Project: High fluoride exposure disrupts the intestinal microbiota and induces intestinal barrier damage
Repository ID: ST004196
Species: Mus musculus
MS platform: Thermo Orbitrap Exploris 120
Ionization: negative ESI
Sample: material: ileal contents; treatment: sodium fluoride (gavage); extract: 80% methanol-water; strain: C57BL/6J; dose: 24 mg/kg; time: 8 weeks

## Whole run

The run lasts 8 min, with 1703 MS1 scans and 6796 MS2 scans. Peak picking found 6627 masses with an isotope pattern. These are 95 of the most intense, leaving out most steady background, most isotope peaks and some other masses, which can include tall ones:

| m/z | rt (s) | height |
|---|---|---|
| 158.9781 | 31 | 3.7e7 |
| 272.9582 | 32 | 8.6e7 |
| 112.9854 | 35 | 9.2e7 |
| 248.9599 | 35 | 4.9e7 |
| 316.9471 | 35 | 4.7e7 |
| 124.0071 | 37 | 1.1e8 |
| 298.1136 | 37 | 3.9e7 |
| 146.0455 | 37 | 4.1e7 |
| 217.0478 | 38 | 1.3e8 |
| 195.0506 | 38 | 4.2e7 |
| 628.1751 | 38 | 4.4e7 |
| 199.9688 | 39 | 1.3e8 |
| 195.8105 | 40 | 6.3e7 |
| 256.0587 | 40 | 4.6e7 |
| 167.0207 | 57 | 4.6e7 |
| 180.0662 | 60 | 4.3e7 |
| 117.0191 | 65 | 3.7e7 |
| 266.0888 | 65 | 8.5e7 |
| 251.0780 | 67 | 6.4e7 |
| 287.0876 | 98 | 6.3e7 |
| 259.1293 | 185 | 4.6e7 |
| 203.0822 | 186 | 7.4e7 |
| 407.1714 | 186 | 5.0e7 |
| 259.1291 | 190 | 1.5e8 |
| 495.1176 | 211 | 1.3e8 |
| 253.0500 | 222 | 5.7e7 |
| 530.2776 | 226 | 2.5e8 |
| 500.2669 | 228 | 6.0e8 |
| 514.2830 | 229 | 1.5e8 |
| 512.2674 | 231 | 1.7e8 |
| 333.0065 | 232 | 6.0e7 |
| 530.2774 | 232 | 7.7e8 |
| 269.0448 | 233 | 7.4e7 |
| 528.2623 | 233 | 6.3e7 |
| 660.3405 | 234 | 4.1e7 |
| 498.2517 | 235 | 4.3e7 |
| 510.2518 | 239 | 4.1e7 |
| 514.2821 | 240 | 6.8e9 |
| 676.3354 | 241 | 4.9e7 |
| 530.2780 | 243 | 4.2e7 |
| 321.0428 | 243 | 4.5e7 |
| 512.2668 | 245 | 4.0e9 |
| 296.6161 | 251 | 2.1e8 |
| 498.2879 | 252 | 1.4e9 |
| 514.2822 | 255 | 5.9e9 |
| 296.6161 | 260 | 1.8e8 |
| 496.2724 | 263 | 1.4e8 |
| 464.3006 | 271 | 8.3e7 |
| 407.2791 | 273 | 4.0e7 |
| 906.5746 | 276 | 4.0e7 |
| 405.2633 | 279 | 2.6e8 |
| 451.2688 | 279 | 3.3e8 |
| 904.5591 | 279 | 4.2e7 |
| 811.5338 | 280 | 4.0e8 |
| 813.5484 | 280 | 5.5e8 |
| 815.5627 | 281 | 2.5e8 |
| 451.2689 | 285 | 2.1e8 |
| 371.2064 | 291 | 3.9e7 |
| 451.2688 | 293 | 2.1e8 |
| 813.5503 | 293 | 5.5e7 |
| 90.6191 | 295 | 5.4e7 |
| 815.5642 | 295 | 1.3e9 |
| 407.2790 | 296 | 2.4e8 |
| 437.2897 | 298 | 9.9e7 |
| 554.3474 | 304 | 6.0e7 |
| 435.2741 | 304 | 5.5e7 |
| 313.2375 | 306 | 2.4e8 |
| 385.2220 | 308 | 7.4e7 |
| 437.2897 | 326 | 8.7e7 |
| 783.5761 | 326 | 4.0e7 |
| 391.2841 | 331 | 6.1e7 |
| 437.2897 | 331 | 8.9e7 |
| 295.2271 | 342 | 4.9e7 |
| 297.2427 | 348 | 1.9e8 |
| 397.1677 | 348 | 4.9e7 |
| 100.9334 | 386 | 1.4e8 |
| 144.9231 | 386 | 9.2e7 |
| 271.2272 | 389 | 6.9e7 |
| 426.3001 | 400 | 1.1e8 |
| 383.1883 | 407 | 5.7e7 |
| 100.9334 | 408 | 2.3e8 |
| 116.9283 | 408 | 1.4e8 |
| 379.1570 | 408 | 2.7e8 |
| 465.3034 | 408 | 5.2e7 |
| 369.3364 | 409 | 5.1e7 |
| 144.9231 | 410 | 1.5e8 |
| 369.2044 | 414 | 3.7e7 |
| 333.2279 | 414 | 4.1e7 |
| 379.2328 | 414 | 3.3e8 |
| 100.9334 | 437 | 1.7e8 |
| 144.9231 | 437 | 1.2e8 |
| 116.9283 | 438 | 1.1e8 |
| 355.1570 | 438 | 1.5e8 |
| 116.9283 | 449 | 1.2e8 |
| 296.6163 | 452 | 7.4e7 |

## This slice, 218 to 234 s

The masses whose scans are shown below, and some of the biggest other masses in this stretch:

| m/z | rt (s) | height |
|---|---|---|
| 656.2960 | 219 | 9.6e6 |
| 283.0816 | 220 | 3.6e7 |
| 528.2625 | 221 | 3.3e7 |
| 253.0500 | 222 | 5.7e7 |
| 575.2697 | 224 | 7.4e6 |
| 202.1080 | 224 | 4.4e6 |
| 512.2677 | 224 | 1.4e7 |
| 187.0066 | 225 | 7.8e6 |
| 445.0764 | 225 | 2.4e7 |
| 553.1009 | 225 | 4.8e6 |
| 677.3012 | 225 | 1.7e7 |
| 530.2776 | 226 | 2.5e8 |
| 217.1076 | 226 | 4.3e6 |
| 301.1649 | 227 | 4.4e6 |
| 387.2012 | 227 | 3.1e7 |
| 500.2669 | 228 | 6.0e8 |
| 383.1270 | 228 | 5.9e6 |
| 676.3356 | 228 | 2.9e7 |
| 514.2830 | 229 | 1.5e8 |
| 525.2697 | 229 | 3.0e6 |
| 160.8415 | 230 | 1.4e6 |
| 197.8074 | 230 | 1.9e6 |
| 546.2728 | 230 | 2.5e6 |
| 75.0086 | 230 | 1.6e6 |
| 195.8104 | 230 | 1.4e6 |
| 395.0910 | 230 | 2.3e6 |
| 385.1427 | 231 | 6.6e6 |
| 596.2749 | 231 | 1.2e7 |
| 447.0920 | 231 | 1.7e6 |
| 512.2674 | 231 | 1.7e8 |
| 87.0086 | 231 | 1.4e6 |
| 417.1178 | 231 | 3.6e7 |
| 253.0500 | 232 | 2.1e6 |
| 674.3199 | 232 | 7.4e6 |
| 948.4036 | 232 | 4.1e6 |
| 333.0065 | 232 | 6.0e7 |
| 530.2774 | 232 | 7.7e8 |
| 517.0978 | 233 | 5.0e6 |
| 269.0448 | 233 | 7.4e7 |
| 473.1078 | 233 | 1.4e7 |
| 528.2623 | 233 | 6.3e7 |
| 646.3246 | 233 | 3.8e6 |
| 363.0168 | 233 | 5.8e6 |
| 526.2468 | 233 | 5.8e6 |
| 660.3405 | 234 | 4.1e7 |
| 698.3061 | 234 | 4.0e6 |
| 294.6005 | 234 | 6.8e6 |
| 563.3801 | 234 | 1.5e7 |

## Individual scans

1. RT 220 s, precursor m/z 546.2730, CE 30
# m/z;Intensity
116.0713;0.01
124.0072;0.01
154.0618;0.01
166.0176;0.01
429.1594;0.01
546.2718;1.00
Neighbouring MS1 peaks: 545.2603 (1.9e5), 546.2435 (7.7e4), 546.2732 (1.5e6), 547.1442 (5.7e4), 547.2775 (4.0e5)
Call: Tentative composition C26H44NO9S-. This ion alone may not settle the call.

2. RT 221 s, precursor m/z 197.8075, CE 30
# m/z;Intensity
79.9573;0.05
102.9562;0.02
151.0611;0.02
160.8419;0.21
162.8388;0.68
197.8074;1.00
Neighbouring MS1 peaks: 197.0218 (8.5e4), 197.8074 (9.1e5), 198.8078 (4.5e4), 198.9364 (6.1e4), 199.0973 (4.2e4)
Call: Likely inorganic or metal-containing ion. A better scan would help confirm this. (p = 0.78)

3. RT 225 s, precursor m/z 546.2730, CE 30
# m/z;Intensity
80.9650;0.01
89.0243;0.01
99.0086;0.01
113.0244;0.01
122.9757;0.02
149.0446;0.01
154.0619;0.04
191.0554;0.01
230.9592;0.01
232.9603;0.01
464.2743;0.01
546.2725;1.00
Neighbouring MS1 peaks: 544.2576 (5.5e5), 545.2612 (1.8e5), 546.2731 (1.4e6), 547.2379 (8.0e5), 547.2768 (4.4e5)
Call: Tentative composition C26H44NO9S-. This ion alone may not settle the call. (p = 0.59).
Annotated peaks:
- 80.9650 HO3S-
- 89.0243 C3H5O3-
- 99.0086 C4H3O3-
- 113.0244 C5H5O3-
- 122.9757 C2H3O4S-
- 149.0446 C5H9O5-
- 191.0554 C7H11O6-
- 546.2725 C26H44NO9S- precursor

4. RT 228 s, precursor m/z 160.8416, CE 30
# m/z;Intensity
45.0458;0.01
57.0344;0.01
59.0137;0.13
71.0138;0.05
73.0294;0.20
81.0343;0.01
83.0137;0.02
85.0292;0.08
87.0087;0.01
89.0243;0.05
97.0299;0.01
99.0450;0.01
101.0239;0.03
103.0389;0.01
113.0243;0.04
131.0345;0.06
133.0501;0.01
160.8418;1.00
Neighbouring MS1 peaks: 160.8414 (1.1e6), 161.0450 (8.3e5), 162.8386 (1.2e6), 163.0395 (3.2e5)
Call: Unassigned.

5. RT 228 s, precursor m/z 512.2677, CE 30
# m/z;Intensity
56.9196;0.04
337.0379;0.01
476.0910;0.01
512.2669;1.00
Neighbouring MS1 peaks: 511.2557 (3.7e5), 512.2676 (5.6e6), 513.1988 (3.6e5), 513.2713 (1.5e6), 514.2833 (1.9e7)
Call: Tentative composition C26H42NO7S-. This ion alone may not settle the call.

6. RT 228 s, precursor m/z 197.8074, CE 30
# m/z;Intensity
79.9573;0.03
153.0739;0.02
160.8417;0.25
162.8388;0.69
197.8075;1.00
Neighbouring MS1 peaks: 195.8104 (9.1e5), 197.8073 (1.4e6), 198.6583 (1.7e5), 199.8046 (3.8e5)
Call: Likely inorganic or metal-containing ion. A better scan would help confirm this. (p = 0.78)

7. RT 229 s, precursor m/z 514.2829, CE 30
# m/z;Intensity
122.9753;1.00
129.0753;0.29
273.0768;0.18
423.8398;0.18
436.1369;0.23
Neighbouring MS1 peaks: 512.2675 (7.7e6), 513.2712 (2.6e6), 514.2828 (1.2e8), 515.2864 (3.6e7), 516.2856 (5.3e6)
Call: Tentative composition C26H44NO7S-. A better scan would help confirm this. (p = 0.89).
Structure candidates for C26H45NO7S [M-H]-, most likely first:
- CC(CCC(=O)NCCS(=O)(=O)O)C1CCC2C3(O)CCC4CC(O)CCC4(C)C3CC(O)C12C (0.10)
- taurohyocholic acid, CC(CCC(=O)NCCS(=O)(=O)O)C1CCC2C3C(O)C(O)C4CC(O)CCC4(C)C3CCC12C (0.04)
- CC(CCC(=O)NCCS(=O)(=O)O)C1CCC2(O)C3C(O)CC4CC(O)CCC4(C)C3CCC12C (0.03)
- not listed (0.83)
Annotated peaks:
- 122.9753 C2H3O4S-
- 273.0768 C15H13O5-

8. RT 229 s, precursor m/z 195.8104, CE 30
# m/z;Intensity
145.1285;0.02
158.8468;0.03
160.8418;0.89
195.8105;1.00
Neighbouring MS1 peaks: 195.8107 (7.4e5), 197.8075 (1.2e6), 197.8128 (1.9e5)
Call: Likely inorganic or metal-containing ion. (p = 0.65)

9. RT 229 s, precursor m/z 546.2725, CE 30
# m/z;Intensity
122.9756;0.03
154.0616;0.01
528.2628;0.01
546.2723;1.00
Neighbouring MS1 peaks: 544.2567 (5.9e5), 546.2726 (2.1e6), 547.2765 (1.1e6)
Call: Tentative composition C26H44NO9S-. This ion alone may not settle the call. (p = 0.70).
Annotated peaks:
- 122.9756 C2H3O4S-
- 528.2628 C26H42NO8S- loss of H2O
- 546.2723 C26H44NO9S- precursor

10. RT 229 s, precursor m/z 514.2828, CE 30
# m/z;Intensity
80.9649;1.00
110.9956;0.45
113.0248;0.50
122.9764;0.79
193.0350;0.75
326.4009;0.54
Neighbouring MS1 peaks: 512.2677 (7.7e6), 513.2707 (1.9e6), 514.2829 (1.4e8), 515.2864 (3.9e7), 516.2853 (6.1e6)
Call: Tentative composition C26H44NO7S-. A better scan would help confirm this. (p = 0.89).
Structure candidates for C26H45NO7S [M-H]-, most likely first:
- CC(CCC(=O)NCCS(=O)(=O)O)C1CCC2C3(O)CCC4CC(O)CCC4(C)C3CC(O)C12C (0.10)
- taurohyocholic acid, CC(CCC(=O)NCCS(=O)(=O)O)C1CCC2C3C(O)C(O)C4CC(O)CCC4(C)C3CCC12C (0.04)
- CC(CCC(=O)NCCS(=O)(=O)O)C1CCC2(O)C3C(O)CC4CC(O)CCC4(C)C3CCC12C (0.03)
- not listed (0.83)
Annotated peaks:
- 80.9649 HO3S-
- 110.9956 C4HNO3-•
- 113.0248 C5H5O3-
- 122.9764 C2H3O4S-
- 193.0350 C6H9O7-

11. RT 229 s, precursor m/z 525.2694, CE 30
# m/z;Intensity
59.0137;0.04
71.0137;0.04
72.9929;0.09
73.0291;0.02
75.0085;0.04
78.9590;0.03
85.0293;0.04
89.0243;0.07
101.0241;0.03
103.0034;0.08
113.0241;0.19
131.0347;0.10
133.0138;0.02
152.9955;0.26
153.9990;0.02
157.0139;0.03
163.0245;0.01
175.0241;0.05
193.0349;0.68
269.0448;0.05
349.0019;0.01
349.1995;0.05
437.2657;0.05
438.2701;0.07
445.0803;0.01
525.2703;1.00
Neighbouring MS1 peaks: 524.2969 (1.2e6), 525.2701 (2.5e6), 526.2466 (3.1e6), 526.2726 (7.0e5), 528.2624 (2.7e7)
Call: Tentative composition C27H41O10-. This ion alone may not settle the call. (p = 0.64).
Annotated peaks:
- 59.0137 C2H3O2-
- 71.0137 C3H3O2-
- 72.9929 C2HO3-
- 75.0085 C2H3O3-
- 85.0293 C4H5O2-
- 89.0243 C3H5O3-
- 101.0241 C4H5O3-
- 103.0034 C3H3O4-
- 113.0241 C5H5O3-
- 131.0347 C5H7O4-
- 157.0139 C6H5O5-
- 175.0241 C6H7O6-
- 193.0349 C6H9O7-
- 269.0448 C15H9O5-
- 525.2703 C27H41O10- precursor

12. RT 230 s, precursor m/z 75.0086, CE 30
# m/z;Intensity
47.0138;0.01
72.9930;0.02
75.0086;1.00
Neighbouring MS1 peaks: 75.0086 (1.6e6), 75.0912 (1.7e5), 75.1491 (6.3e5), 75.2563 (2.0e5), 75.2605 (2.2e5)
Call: Composition C2H3O3-; not identified further. A better scan would help confirm this.

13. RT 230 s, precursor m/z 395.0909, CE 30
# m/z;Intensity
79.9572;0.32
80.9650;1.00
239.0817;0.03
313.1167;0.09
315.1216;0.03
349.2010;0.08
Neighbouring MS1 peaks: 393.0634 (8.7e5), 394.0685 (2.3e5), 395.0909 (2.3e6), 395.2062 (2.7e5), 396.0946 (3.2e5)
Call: Tentative formulas, best first: C17H19N2O7S-, score 0.78. If right, neutral C17H20N2O7S, [M-H]-.

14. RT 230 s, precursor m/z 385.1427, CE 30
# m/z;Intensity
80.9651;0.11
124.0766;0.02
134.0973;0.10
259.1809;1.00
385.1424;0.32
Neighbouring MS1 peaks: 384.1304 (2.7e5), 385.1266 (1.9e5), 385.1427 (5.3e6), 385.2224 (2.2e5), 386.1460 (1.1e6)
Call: Tentative formulas, best first: C17H25N2O6S-, score 0.84. If right, neutral C17H26N2O6S, [M-H]-. Under C17H25N2O6S-: assigned ions: 259.1809 C16H23N2O-, 134.0973 C9H12N-, 80.9651 HO3S-.

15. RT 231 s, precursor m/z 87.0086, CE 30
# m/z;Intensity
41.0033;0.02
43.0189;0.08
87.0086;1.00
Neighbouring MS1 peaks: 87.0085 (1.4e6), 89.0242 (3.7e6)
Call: Composition C3H3O3-; not identified further. (p = 1.00).
Annotated peaks:
- 41.0033 C2HO- loss of CH2O2
- 43.0189 C2H3O- loss of CO2
- 87.0086 C3H3O3- precursor

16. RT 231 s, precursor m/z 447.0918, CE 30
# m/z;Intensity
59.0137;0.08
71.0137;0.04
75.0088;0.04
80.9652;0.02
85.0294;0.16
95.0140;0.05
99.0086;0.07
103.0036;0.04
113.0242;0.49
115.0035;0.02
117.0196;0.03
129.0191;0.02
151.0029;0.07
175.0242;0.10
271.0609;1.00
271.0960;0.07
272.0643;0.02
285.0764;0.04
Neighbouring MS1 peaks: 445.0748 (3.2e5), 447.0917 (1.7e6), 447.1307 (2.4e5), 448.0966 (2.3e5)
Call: [M-H]- of C21H20O11; a weak lead is O=C1CC(c2ccc(O)cc2)Oc2cc(OC3OC(C(=O)O)C(O)C(O)C3O)cc(O)c21 or something close to it. (p = 0.53). Class: Flavonoids.
Annotated peaks:
- 59.0137 C2H3O2-
- 75.0088 C2H3O3-
- 85.0294 C4H5O2-
- 95.0140 C5H3O2-
- 99.0086 C4H3O3-
- 103.0036 C3H3O4-
- 113.0242 C5H5O3-
- 175.0242 C6H7O6-
- 271.0609 C15H11O5-
- 285.0764 C16H13O5-

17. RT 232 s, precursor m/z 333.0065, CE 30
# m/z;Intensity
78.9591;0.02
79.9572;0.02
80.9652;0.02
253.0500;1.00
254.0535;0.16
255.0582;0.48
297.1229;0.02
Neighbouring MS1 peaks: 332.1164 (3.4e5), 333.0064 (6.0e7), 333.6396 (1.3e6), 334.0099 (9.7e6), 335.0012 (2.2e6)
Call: Ion C15H9O7S-, likely [M-H]- of C15H10O7S; structure open. (p = 0.84).
Structure candidates for C15H10O7S [M-H]-, most likely first:
- Daidzein 4'-sulfate, O=c1c(-c2ccc(OS(=O)(=O)O)cc2)coc2cc(O)ccc12 (0.05)
- (8-hydroxy-4-oxo-2-phenylchromen-7-yl) hydrogen sulfate, O=c1cc(-c2ccccc2)oc2c(O)c(OS(=O)(=O)O)ccc12 (0.05)
- O=c1cc(-c2ccc(OS(=O)(=O)O)c(O)c2)oc2ccccc12 (in silico) (0.03)
- not listed (0.87)
Annotated peaks:
- 253.0500 C15H9O4- loss of SO3

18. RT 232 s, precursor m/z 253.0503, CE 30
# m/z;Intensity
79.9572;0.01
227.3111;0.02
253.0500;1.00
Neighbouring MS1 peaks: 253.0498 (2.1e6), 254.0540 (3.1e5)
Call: Tentative composition C15H9O4-. A better scan would help confirm this.

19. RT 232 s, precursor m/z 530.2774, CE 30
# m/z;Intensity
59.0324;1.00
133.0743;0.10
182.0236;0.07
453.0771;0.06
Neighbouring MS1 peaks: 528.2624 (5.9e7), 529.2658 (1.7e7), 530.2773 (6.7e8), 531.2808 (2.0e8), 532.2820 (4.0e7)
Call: Tentative composition C26H44NO8S-. A better scan would help confirm this. Much of the strong signal is not assigned to this ion.

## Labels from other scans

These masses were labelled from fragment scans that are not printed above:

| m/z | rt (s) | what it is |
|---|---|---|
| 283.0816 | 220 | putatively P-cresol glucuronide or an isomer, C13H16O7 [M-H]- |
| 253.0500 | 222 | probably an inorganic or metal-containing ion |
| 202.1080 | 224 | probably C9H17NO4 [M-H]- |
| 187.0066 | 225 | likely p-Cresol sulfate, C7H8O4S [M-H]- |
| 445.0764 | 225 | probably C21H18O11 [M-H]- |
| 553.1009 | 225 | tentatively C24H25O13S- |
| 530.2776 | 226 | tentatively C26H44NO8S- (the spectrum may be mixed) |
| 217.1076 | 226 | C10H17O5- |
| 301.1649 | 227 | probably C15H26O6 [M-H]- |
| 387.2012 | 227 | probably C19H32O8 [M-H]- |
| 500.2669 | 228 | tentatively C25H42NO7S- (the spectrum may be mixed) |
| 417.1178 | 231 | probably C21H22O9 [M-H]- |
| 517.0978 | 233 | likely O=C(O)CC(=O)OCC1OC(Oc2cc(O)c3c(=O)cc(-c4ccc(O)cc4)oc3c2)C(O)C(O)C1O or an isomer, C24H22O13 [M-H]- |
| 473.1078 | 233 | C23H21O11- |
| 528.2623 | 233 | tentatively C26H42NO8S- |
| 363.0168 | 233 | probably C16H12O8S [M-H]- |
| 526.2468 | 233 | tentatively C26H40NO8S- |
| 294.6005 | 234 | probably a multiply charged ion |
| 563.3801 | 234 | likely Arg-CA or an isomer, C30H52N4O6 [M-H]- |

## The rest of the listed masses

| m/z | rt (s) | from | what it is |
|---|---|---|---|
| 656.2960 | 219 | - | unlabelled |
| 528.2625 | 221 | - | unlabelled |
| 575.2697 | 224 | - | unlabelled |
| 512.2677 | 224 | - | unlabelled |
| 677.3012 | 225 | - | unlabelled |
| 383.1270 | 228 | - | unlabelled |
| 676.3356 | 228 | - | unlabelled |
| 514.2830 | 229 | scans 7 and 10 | tentatively C26H44NO7S- |
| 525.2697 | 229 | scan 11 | tentatively C27H41O10- |
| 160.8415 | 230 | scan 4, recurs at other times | unlabelled (perhaps background, or a peak's tail) |
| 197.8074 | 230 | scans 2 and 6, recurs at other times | probably an inorganic or metal-containing ion (perhaps background, or a peak's tail) |
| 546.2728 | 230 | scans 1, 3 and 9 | tentatively C26H44NO9S- |
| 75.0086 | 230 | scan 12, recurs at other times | probably C2H3O3- (perhaps background, or a peak's tail) |
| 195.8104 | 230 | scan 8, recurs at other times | probably an inorganic or metal-containing ion (perhaps background, or a peak's tail) |
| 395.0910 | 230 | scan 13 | unlabelled |
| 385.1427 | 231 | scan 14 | unlabelled |
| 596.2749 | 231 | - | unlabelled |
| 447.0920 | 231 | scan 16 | tentatively O=C1CC(c2ccc(O)cc2)Oc2cc(OC3OC(C(=O)O)C(O)C(O)C3O)cc(O)c21 or an isomer, C21H20O11 [M-H]- |
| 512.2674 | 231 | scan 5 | tentatively C26H42NO7S- |
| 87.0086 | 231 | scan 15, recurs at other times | C3H3O3- (perhaps background, or a peak's tail) |
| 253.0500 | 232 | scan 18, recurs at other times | tentatively C15H9O4- (perhaps background, or a peak's tail) |
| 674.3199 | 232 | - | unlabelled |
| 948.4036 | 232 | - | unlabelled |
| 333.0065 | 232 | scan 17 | probably C15H10O7S [M-H]- |
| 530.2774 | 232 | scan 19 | tentatively C26H44NO8S- (the spectrum may be mixed) |
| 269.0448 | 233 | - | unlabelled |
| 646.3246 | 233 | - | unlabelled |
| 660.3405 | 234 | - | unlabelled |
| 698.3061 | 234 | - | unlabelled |